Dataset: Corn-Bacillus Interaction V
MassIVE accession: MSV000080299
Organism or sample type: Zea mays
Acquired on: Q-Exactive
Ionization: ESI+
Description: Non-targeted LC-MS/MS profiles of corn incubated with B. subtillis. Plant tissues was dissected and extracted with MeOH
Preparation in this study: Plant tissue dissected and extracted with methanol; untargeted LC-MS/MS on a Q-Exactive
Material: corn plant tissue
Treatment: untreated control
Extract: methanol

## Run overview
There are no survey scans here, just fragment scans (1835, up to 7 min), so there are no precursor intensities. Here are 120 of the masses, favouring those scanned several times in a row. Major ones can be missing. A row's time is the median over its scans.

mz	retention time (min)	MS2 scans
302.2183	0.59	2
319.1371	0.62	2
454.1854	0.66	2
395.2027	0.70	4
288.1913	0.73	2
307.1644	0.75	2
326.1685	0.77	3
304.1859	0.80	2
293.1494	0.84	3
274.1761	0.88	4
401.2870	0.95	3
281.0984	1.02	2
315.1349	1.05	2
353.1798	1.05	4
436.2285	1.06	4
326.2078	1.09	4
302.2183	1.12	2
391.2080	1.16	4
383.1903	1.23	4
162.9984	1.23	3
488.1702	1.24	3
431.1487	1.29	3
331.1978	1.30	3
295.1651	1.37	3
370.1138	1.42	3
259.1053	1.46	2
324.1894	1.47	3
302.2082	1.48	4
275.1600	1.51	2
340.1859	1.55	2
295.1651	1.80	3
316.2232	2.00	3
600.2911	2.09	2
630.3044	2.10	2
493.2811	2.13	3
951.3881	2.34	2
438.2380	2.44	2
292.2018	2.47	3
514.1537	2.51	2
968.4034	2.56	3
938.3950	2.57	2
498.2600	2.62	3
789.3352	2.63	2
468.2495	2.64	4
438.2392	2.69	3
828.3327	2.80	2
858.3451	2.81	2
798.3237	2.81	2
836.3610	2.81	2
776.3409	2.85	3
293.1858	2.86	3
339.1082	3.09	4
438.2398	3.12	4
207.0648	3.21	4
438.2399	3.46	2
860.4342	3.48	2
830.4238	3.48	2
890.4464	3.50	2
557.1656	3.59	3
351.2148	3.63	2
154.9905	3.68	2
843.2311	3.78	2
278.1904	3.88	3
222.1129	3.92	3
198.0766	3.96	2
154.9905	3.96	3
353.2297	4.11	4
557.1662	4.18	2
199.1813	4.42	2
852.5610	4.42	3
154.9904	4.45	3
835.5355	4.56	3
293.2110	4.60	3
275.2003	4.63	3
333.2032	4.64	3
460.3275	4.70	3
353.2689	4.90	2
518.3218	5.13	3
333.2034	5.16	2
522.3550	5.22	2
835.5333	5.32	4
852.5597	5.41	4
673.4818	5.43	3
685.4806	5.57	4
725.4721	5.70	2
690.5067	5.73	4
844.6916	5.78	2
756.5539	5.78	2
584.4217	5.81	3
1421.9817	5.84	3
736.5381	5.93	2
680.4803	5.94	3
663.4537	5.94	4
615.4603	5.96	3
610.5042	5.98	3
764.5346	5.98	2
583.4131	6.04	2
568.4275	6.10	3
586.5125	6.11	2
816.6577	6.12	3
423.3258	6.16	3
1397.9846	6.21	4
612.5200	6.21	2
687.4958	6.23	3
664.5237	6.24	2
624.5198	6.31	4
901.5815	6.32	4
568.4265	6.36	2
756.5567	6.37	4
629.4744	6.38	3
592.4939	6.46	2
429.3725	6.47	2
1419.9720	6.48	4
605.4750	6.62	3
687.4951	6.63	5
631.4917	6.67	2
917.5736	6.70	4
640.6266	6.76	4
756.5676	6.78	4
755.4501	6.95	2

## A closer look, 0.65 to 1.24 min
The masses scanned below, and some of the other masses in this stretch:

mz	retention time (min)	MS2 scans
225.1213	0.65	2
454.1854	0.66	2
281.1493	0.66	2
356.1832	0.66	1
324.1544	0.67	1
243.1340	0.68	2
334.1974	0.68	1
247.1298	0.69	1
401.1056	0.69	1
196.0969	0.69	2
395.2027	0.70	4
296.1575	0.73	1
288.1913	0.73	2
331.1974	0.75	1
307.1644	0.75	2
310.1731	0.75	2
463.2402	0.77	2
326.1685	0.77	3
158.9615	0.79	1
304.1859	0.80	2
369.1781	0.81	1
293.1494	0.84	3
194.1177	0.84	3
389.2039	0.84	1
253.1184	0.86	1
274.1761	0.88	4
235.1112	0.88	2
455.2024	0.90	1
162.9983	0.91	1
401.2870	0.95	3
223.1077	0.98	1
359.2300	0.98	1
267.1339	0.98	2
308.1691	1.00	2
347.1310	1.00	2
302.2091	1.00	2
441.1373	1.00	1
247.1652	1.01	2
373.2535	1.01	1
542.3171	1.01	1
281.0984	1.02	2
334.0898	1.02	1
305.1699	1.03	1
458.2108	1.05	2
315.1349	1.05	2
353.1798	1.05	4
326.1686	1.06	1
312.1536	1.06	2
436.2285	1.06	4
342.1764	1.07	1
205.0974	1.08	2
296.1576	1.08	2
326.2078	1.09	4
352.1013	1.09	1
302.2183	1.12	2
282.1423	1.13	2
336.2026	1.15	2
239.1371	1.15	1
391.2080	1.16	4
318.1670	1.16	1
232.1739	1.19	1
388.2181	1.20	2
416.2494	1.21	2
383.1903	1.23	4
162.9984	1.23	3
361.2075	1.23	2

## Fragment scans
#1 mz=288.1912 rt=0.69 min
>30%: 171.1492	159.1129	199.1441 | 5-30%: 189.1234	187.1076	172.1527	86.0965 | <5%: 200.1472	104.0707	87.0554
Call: C13H26N3O4+; most likely C13H25N3O4 as [M+H]+. No structure assigned.
Peaks:
m/z 86.0965 C5H12N+
m/z 87.0554 C3H7N2O+
m/z 104.0707 C4H10NO2+
m/z 159.1129 C7H15N2O2+
m/z 171.1492 C9H19N2O+
m/z 187.1076 C8H15N2O3+
m/z 189.1234 C8H17N2O3+ (loss of C5H9NO)
m/z 199.1441 C10H19N2O2+ (loss of C3H7NO2)

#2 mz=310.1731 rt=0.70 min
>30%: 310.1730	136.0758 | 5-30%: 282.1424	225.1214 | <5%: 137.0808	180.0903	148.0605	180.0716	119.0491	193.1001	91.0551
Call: Comes out with scan 1, and the two masses fit one molecule, C13H25N3O4, as [M+H]+ there and [M+Na]+ here. So this ion is probably C13H25N3NaO4+.
Peaks:
m/z 91.0551 C7H7+
m/z 119.0491 C8H7O+
m/z 136.0758 C8H10NO+
m/z 148.0605 C5H10NO4+
m/z 225.1214 C9H18N2NaO3+ (loss of C4H7NO)
m/z 282.1424 C11H21N3NaO4+ (loss of C2H4)
m/z 310.1730 C13H25N3NaO4+ precursor

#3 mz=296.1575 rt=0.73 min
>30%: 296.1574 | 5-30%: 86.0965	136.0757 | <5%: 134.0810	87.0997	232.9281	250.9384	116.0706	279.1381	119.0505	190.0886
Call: C12H23N3NaO4+; most likely C12H23N3O4 as [M+Na]+. No structure assigned. Another ion of the same compound would help confirm this.
Peaks:
m/z 86.0965 C5H12N+
m/z 116.0706 C5H10NO2+
m/z 134.0810 C5H12NO3+
m/z 136.0757 C8H10NO+
m/z 296.1574 C12H23N3NaO4+ precursor

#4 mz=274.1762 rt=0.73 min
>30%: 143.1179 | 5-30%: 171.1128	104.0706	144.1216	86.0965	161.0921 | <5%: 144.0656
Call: C12H24N3O4+; most likely C12H23N3O4 as [M+H]+. No structure assigned.
Peaks:
m/z 86.0965 C5H12N+
m/z 104.0706 C4H10NO2+
m/z 143.1179 C7H15N2O+
m/z 144.0656 C6H10NO3+
m/z 161.0921 C6H13N2O3+
m/z 171.1128 C8H15N2O2+

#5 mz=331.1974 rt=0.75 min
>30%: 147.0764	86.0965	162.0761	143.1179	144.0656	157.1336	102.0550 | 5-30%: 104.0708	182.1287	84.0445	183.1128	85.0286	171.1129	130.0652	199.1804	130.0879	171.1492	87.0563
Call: C14H27N4O5+; most likely C14H26N4O5 as [M+H]+. No structure assigned.
Peaks:
m/z 84.0445 C4H6NO+
m/z 85.0286 C4H5O2+
m/z 86.0965 C5H12N+
m/z 87.0563 C3H7N2O+
m/z 102.0550 C4H8NO2+
m/z 104.0708 C4H10NO2+
m/z 130.0652 C9H8N+
m/z 143.1179 C7H15N2O+
m/z 144.0656 C6H10NO3+
m/z 147.0764 C5H11N2O3+
m/z 157.1336 C8H17N2O+
m/z 162.0761 C6H12NO4+
m/z 171.1129 C8H15N2O2+
m/z 171.1492 C9H19N2O+
m/z 182.1287 C9H16N3O+
m/z 183.1128 C9H15N2O2+
m/z 199.1804 C11H23N2O+

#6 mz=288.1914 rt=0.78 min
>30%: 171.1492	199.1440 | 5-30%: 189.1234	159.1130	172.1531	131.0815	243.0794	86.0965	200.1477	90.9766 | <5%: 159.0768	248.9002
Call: C13H26N3O4+; most likely C13H25N3O4 as [M+H]+. No structure assigned.
Peaks:
m/z 86.0965 C5H12N+
m/z 131.0815 C5H11N2O2+
m/z 159.0768 C6H11N2O3+
m/z 159.1130 C7H15N2O2+
m/z 171.1492 C9H19N2O+
m/z 189.1234 C8H17N2O3+ (loss of C5H9NO)
m/z 199.1440 C10H19N2O2+ (loss of C3H7NO2)

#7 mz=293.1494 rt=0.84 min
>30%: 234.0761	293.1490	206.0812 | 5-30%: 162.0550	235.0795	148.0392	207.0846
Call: Mass differences fit C3H9N to 234.0761. Ranked ion formulas (unconfirmed): C15H21N2O4+, score 0.79. Top candidate: [M+H]+ of C15H20N2O4. If C15H21N2O4+: fragments: 234.0761 C12H12NO4+, 206.0812 C11H12NO3+, 162.0550 C9H8NO2+, 148.0392 C8H6NO2+. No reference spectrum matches.

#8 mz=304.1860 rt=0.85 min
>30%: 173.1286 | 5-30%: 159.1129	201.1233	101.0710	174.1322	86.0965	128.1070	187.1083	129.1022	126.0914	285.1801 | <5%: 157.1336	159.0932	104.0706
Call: C13H26N3O5+; most likely C13H25N3O5 as [M+H]+. No structure assigned.
Peaks:
m/z 86.0965 C5H12N+
m/z 101.0710 C4H9N2O+
m/z 104.0706 C4H10NO2+
m/z 126.0914 C7H12NO+
m/z 128.1070 C7H14NO+
m/z 129.1022 C6H13N2O+
m/z 157.1336 C8H17N2O+
m/z 159.1129 C7H15N2O2+
m/z 173.1286 C8H17N2O2+
m/z 187.1083 C8H15N2O3+
m/z 201.1233 C9H17N2O3+

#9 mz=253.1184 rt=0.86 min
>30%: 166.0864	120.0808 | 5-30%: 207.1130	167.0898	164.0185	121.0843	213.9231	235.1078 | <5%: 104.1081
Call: Formula C12H16N2O4, ion [M+H]+. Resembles Ser-phe (NC(CO)C(=O)NC(Cc1ccccc1)C(=O)O) but not peak for peak; possibly an isomer. Compound class: Organic acids and derivatives > Carboxylic acids and derivatives.
Peaks:
m/z 120.0808 C8H10N+
m/z 166.0864 C9H12NO2+ (loss of C3H5NO2)
m/z 207.1130 C11H15N2O2+ (loss of CH2O2)
m/z 235.1078 C12H15N2O3+ (loss of H2O)

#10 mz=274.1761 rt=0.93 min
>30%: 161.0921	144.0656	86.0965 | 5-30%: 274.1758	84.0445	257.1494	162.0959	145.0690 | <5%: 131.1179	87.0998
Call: C12H24N3O4+; most likely C12H23N3O4 as [M+H]+. No structure assigned. Class: Carboxylic acids and derivatives.
Candidates for C12H23N3O4 [M+H]+, with the chance of each:
13% COC(=O)C(CCC(N)=O)NC(=O)C(N)CC(C)C (in silico)
5% CCC(C)C(N)C(=O)NC(CCC(N)=O)C(=O)OC (in silico)
82% not listed
Peaks:
m/z 84.0445 C4H6NO+
m/z 86.0965 C5H12N+
m/z 131.1179 C6H15N2O+
m/z 144.0656 C6H10NO3+
m/z 161.0921 C6H13N2O3+
m/z 257.1494 C12H21N2O4+ (loss of NH3)
m/z 274.1758 C12H24N3O4+ precursor

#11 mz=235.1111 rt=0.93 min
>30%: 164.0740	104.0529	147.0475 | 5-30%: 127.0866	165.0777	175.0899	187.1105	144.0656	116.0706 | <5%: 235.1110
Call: C9H19N2O3S+; most likely C9H18N2O3S as [M+H]+. No structure assigned. Class: Carboxylic acids and derivatives.
Candidates for C9H18N2O3S [M+H]+, with the chance of each:
12% COC(=O)C(CCSC)NC(=O)C(C)N (in silico)
88% not listed
Peaks:
m/z 104.0529 C4H10NS+
m/z 116.0706 C5H10NO2+
m/z 127.0866 C6H11N2O+
m/z 144.0656 C6H10NO3+ (loss of C3H9NS)
m/z 147.0475 C6H11O2S+ (loss of C3H8N2O)
m/z 164.0740 C6H14NO2S+ (loss of C3H5NO)
m/z 175.0899 C7H15N2OS+ (loss of C2H4O2)
m/z 235.1110 C9H19N2O3S+ precursor

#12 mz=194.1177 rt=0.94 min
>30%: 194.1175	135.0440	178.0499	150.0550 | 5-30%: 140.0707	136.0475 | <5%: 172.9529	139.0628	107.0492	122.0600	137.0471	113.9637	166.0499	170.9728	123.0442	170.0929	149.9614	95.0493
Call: The ion is C11H16NO2+.
Peaks:
m/z 95.0493 C6H7O+ (loss of C5H9NO)
m/z 107.0492 C7H7O+ (loss of C4H9NO)
m/z 122.0600 C7H8NO+ (loss of C4H8O)
m/z 123.0442 C7H7O2+ (loss of C4H9N)
m/z 135.0440 C8H7O2+ (loss of C3H9N)
m/z 140.0707 C7H10NO2+ (loss of C4H6)
m/z 150.0550 C8H8NO2+ (loss of C3H8)
m/z 194.1175 C11H16NO2+ precursor

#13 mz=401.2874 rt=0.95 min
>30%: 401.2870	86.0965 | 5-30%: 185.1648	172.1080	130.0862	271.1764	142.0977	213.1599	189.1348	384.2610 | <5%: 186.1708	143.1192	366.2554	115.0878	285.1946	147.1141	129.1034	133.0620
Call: C18H37N6O4+; most likely C18H36N6O4 as [M+H]+. No structure assigned. Class: Polypeptides.
Peaks:
m/z 86.0965 C5H12N+
m/z 115.0878 C5H11N2O+
m/z 129.1034 C6H13N2O+
m/z 130.0862 C6H12NO2+
m/z 133.0620 C4H9N2O3+
m/z 142.0977 C6H12N3O+
m/z 172.1080 C7H14N3O2+
m/z 185.1648 C10H21N2O+
m/z 189.1348 C7H17N4O2+
m/z 213.1599 C11H21N2O2+
m/z 271.1764 C12H23N4O3+
m/z 384.2610 C18H34N5O4+ (loss of NH3)
m/z 401.2870 C18H37N6O4+ precursor

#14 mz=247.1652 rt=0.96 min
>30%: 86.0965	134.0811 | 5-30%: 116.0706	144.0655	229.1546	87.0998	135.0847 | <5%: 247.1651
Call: C11H23N2O4+; most likely C11H22N2O4 as [M+H]+. No structure assigned. Class: Carboxylic acids and derivatives.
Candidates for C11H22N2O4 [M+H]+, with the chance of each:
10% CCC(C)C(N)C(=O)NC(C(=O)OC)C(C)O (in silico)
90% not listed
Peaks:
m/z 86.0965 C5H12N+
m/z 116.0706 C5H10NO2+
m/z 134.0811 C5H12NO3+
m/z 144.0655 C6H10NO3+
m/z 229.1546 C11H21N2O3+ (loss of H2O)
m/z 247.1651 C11H23N2O4+ precursor

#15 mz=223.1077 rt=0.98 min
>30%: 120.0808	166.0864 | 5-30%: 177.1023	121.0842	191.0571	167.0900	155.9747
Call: [M+H]+ of Glycyl-L-phenylalanine (C11H14N2O3); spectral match. NCC(=O)NC(Cc1ccccc1)C(=O)O. (Organic acids and derivatives > Carboxylic acids and derivatives).
Peaks:
m/z 120.0808 C8H10N+ phenylalanine immonium
m/z 166.0864 C9H12NO2+ from *NC(Cc1ccccc1)C(=O)O
m/z 177.1023 C10H13N2O+ (loss of CH2O2)

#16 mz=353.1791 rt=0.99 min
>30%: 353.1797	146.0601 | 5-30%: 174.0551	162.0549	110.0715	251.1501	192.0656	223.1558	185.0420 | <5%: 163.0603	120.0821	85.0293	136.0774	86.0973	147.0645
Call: C14H26N4NaO5+; most likely C14H26N4O5 as [M+Na]+. No structure assigned. Another ion of the same compound would help confirm this.
Peaks:
m/z 85.0293 C4H5O2+
m/z 86.0973 C5H12N+
m/z 110.0715 C5H8N3+
m/z 146.0601 C9H8NO+
m/z 162.0549 C9H8NO2+
m/z 174.0551 C10H8NO2+
m/z 185.0420 C6H10NaO5+
m/z 192.0656 C10H10NO3+
m/z 223.1558 C11H19N4O+
m/z 251.1501 C12H19N4O2+
m/z 353.1797 C14H26N4NaO5+ precursor

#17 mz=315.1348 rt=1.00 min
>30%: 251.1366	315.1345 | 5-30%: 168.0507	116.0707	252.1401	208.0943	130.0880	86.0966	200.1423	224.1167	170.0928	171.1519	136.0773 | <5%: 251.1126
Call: C12H24N2NaO4S+; most likely C12H24N2O4S as [M+Na]+. No structure assigned. Class: Carboxylic acids and derivatives. Another ion of the same compound would help confirm this.
Peaks:
m/z 86.0966 C5H12N+
m/z 116.0707 C5H10NO2+
m/z 208.0943 C9H15NNaO3+
m/z 251.1366 C11H20N2NaO3+ (loss of CH4OS)
m/z 315.1345 C12H24N2NaO4S+ precursor

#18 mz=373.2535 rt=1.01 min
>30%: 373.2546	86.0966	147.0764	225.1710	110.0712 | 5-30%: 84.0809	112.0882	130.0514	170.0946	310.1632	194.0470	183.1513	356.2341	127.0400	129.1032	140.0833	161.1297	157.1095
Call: Fragments with one fitting formula: 129.1032 C6H13N2O+, 86.0966 C5H12N+, 84.0809 C5H10N+. Possible markers: 86.0966 (leucine or isoleucine immonium), 84.0809 (lysine or pipecolate immonium). No formula scored well. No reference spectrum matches.

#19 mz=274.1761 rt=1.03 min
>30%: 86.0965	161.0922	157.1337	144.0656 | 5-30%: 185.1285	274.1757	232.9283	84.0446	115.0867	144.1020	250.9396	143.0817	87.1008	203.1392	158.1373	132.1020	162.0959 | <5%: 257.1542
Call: C12H24N3O4+; most likely C12H23N3O4 as [M+H]+. No structure assigned. Class: Carboxylic acids and derivatives.
Candidates for C12H23N3O4 [M+H]+, with the chance of each:
13% COC(=O)C(CCC(N)=O)NC(=O)C(N)CC(C)C (in silico)
5% CCC(C)C(N)C(=O)NC(CCC(N)=O)C(=O)OC (in silico)
82% not listed
Peaks:
m/z 84.0446 C4H6NO+
m/z 86.0965 C5H12N+
m/z 115.0867 C5H11N2O+
m/z 132.1020 C6H14NO2+
m/z 143.0817 C6H11N2O2+
m/z 144.0656 C6H10NO3+
m/z 144.1020 C7H14NO2+
m/z 157.1337 C8H17N2O+
m/z 161.0922 C6H13N2O3+
m/z 185.1285 C9H17N2O2+ (loss of C3H7NO2)
m/z 203.1392 C9H19N2O3+ (loss of C3H5NO)
m/z 274.1757 C12H24N3O4+ precursor

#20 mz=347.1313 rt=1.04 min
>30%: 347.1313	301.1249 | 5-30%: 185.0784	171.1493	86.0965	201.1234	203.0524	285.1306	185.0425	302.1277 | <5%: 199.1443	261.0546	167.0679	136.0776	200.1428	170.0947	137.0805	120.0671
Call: Mass differences fit CH2O2 to 301.1249, C6H10O5 to 185.0784, C6H12O6 to 167.0679. Fragments with one fitting formula: 86.0965 C5H12N+. Possible markers: 86.0965 (leucine or isoleucine immonium). No formula scored well. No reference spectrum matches.

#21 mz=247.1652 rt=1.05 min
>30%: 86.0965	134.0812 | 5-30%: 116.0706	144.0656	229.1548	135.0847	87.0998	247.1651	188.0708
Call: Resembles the [M+H]+ spectrum of Isoleucylglutamate (CCC(C)C(N)C(=O)NC(CCC(=O)O)C(=O)O, m/z 261.1445); the precursor differs by +H2 -O. Ion C11H23N2O4+, neutral C11H22N2O4. Treat the relationship as a lead only.
Peaks:
m/z 86.0965 C5H12N+
m/z 116.0706 C5H10NO2+
m/z 134.0812 C5H12NO3+
m/z 247.1651 C11H23N2O4+ precursor

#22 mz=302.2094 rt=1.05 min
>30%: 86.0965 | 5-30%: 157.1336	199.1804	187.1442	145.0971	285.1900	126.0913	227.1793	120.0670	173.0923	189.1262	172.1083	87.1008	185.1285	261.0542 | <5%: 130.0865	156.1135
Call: C14H28N3O4+; most likely C14H27N3O4 as [M+H]+. No structure assigned. A better scan would help confirm this.
Peaks:
m/z 86.0965 C5H12N+
m/z 126.0913 C7H12NO+
m/z 130.0865 C6H12NO2+
m/z 145.0971 C6H13N2O2+
m/z 156.1135 C7H14N3O+
m/z 157.1336 C8H17N2O+
m/z 172.1083 C7H14N3O2+
m/z 173.0923 C7H13N2O3+
m/z 185.1285 C9H17N2O2+
m/z 187.1442 C9H19N2O2+
m/z 199.1804 C11H23N2O+

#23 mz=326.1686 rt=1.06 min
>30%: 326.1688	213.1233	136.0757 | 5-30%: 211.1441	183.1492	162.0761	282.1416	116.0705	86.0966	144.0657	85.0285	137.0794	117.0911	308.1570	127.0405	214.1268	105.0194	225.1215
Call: Mass differences fit H2O to 308.1570. Fragments with one fitting formula: 144.0657 C6H10NO3+, 116.0705 C5H10NO2+, 86.0966 C5H12N+, 85.0285 C4H5O2+. Possible markers: 86.0966 (leucine or isoleucine immonium). Ranked ion formulas (unconfirmed): C15H24N3O5+, score 0.11. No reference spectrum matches.

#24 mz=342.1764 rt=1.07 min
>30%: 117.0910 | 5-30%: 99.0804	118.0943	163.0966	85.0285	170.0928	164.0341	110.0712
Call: C13H28NO9+; most likely C13H24O9 as [M+NH4]+. No structure assigned. Class: Fatty Acyls.
Peaks:
m/z 85.0285 C4H5O2+
m/z 99.0804 C6H11O+
m/z 117.0910 C6H13O2+
m/z 163.0966 C7H15O4+
m/z 164.0341 C8H6NO3+

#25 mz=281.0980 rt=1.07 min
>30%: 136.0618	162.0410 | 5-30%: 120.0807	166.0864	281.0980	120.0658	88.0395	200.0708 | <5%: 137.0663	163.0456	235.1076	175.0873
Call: C10H13N6O4+; most likely C10H12N6O4 as [M+H]+. No structure assigned.
Candidates for C10H12N6O4 [M+H]+, with the chance of each:
47% 3-hydroxy-2-(7H-purin-6-ylcarbamoylamino)butanoic acid, CC(O)C(NC(=O)Nc1ncnc2nc[nH]c12)C(=O)O
53% not listed
Peaks:
m/z 88.0395 C3H6NO2+
m/z 120.0658 C4H10NO3+
m/z 136.0618 C5H6N5+
m/z 162.0410 C6H4N5O+
m/z 281.0980 C10H13N6O4+ precursor

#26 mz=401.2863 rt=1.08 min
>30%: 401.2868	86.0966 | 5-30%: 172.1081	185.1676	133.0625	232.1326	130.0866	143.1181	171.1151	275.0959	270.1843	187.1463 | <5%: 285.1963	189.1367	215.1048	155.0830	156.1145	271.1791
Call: C18H37N6O4+; most likely C18H36N6O4 as [M+H]+. No structure assigned. Class: Polypeptides.
Peaks:
m/z 86.0966 C5H12N+
m/z 130.0866 C6H12NO2+
m/z 133.0625 C7H7N3+•
m/z 143.1181 C7H15N2O+
m/z 172.1081 C7H14N3O2+
m/z 215.1048 C10H11N6+
m/z 285.1963 C16H23N5+•
m/z 401.2868 C18H37N6O4+ precursor

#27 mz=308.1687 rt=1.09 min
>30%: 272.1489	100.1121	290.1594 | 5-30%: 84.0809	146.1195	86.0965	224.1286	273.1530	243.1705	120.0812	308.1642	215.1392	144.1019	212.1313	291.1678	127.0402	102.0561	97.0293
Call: Best ion formula, uncertain: C13H26NO7+.
Peaks:
m/z 84.0809 C5H10N+
m/z 86.0965 C5H12N+
m/z 97.0293 C5H5O2+
m/z 100.1121 C6H14N+
m/z 102.0561 C4H8NO2+
m/z 120.0812 C8H10N+
m/z 144.1019 C7H14NO2+
m/z 224.1286 C12H18NO3+
m/z 272.1489 C13H22NO5+ (loss of 2 H2O)
m/z 290.1594 C13H24NO6+ (loss of H2O)

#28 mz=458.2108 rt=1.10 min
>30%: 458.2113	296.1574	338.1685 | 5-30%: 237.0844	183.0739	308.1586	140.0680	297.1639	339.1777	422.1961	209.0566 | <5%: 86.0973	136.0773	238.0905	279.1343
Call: C18H33N3NaO9+; most likely C18H33N3O9 as [M+Na]+. No structure assigned. Another ion of the same compound would help confirm this.
Peaks:
m/z 86.0973 C5H12N+
m/z 140.0680 C5H11NNaO2+
m/z 183.0739 C6H12N2NaO3+
m/z 237.0844 C9H14N2NaO4+
m/z 296.1574 C12H23N3NaO4+
m/z 297.1639 C11H25N2O7+
m/z 338.1685 C14H25N3NaO5+
m/z 458.2113 C18H33N3NaO9+ precursor

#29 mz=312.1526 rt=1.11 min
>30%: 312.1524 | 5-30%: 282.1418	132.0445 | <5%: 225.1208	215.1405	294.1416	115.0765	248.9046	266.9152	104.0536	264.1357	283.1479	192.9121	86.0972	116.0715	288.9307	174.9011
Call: C12H23N3NaO5+; most likely C12H23N3O5 as [M+Na]+. No structure assigned.
Peaks:
m/z 86.0972 C5H12N+
m/z 115.0765 C6H11O2+
m/z 116.0715 C5H10NO2+
m/z 132.0445 C8H6NO+
m/z 215.1405 C10H19N2O3+ (loss of C2H4NNaO2)
m/z 225.1208 C9H18N2NaO3+ (loss of C3H5NO2)
m/z 282.1418 C11H21N3NaO4+ (loss of CH2O)
m/z 294.1416 C12H21N3NaO4+ (loss of H2O)
m/z 312.1524 C12H23N3NaO5+ precursor

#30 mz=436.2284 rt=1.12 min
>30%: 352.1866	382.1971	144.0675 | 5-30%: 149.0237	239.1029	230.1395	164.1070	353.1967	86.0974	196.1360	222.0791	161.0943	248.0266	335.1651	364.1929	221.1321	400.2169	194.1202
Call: Comes out with scan 28, and together they fit one molecule, C18H33N3O9, as [M+Na]+ there and [M+H]+ here. That would make the ion C18H34N3O9+.
Peaks:
m/z 86.0974 C5H12N+
m/z 144.0675 C9H8N2+•
m/z 149.0237 C8H5O3+
m/z 161.0943 C9H11N3+•
m/z 164.1070 C10H14NO+
m/z 221.1321 C17H17+
m/z 222.0791 C14H10N2O+•
m/z 230.1395 C11H20NO4+
m/z 239.1029 C11H15N2O4+
m/z 248.0266 C7H8N2O8+•
m/z 352.1866 C17H26N3O5+
m/z 353.1967 C17H27N3O5+•
m/z 382.1971 C18H28N3O6+ (loss of 3 H2O)

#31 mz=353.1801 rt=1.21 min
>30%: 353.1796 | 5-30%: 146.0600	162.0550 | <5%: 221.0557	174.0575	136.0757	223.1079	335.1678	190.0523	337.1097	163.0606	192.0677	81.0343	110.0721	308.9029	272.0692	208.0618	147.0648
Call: C14H26N4NaO5+; most likely C14H26N4O5 as [M+Na]+. No structure assigned. Another ion of the same compound would help confirm this.
Peaks:
m/z 81.0343 C5H5O+
m/z 110.0721 C5H8N3+
m/z 136.0757 C8H10NO+
m/z 146.0600 C9H8NO+
m/z 162.0550 C9H8NO2+
m/z 192.0677 C13H8N2+•
m/z 223.1079 C11H15N2O3+
m/z 335.1678 C14H24N4NaO4+ (loss of H2O)
m/z 353.1796 C14H26N4NaO5+ precursor

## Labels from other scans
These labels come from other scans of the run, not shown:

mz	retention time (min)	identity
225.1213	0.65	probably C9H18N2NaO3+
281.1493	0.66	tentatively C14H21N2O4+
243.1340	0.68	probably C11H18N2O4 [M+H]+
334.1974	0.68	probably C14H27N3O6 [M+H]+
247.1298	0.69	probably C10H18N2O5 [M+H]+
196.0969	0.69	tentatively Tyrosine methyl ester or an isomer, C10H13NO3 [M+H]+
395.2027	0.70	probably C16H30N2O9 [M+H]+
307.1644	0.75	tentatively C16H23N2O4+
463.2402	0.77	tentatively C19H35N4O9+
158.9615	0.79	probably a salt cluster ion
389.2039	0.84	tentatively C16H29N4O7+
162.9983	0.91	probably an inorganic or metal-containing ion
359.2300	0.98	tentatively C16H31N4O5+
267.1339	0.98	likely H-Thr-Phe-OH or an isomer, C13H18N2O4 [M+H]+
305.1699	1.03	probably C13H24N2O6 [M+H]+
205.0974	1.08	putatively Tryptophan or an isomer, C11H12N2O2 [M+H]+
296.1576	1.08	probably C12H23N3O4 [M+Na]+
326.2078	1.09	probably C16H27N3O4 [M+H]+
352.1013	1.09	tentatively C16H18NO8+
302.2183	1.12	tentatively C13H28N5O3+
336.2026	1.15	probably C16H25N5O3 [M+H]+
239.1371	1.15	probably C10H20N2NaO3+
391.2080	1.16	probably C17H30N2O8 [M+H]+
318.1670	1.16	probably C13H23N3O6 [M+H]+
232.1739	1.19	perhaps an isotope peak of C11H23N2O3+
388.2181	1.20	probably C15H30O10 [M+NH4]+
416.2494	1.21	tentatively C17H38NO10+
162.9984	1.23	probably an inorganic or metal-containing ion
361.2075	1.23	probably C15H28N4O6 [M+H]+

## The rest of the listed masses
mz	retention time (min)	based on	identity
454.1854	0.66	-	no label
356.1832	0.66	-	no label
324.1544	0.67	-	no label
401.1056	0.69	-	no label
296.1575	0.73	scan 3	probably C12H23N3O4 [M+Na]+
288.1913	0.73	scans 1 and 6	probably C13H25N3O4 [M+H]+
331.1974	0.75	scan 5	probably C14H26N4O5 [M+H]+
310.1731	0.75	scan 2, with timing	probably [M+Na]+ of the molecule that gives 288.1913 (C13H25N3O4)
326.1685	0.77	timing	probably [M+Na]+ of the molecule that gives 304.1859 (C13H25N3O5)
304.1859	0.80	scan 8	probably C13H25N3O5 [M+H]+
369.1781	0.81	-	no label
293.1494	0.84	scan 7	no label
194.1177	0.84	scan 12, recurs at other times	C11H16NO2+ (perhaps background, or a peak's tail)
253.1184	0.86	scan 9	tentatively Ser-phe or an isomer, C12H16N2O4 [M+H]+
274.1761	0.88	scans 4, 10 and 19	probably C12H23N3O4 [M+H]+
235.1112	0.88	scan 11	probably C9H18N2O3S [M+H]+
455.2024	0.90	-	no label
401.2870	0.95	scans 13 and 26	probably C18H36N6O4 [M+H]+
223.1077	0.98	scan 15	putatively Glycyl-L-phenylalanine, C11H14N2O3 [M+H]+
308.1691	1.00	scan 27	tentatively C13H26NO7+
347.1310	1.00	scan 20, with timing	probably [M+Na]+ of the molecule that gives 342.1764 (C13H24O9)
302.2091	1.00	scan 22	probably C14H27N3O4 [M+H]+
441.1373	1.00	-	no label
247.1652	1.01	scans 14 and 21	probably C11H22N2O4 [M+H]+
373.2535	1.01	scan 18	no label
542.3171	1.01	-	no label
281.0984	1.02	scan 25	probably C10H12N6O4 [M+H]+
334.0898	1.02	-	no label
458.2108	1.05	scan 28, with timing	probably [M+Na]+ of the molecule that gives 436.2285 (C18H33N3O9)
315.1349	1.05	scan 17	probably C12H24N2O4S [M+Na]+
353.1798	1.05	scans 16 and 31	probably C14H26N4O5 [M+Na]+
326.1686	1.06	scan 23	no label
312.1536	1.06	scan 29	probably C12H23N3O5 [M+Na]+
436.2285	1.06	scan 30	probably C18H33N3O9 [M+H]+
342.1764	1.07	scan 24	probably C13H24O9 [M+NH4]+
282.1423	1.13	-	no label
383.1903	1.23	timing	probably [M+Na]+ of the molecule that gives 361.2075 (C15H28N4O6)

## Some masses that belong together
- At 0.73 min, 2 masses probably come from one molecule, C13H25N3O4: 288.1913 [M+H]+ and 310.1731 [M+Na]+.
- At 0.80 min, 2 masses probably come from one molecule, C13H25N3O5: 304.1859 [M+H]+ and 326.1685 [M+Na]+.
- At 1.06 min, 2 masses probably come from one molecule, C18H33N3O9: 436.2285 [M+H]+ and 458.2108 [M+Na]+.
- At 1.07 min, 2 masses probably come from one molecule, C13H24O9: 342.1764 [M+NH4]+ and 347.1310 [M+Na]+.
- At 1.23 min, 2 masses probably come from one molecule, C15H28N4O6: 361.2075 [M+H]+ and 383.1903 [M+Na]+.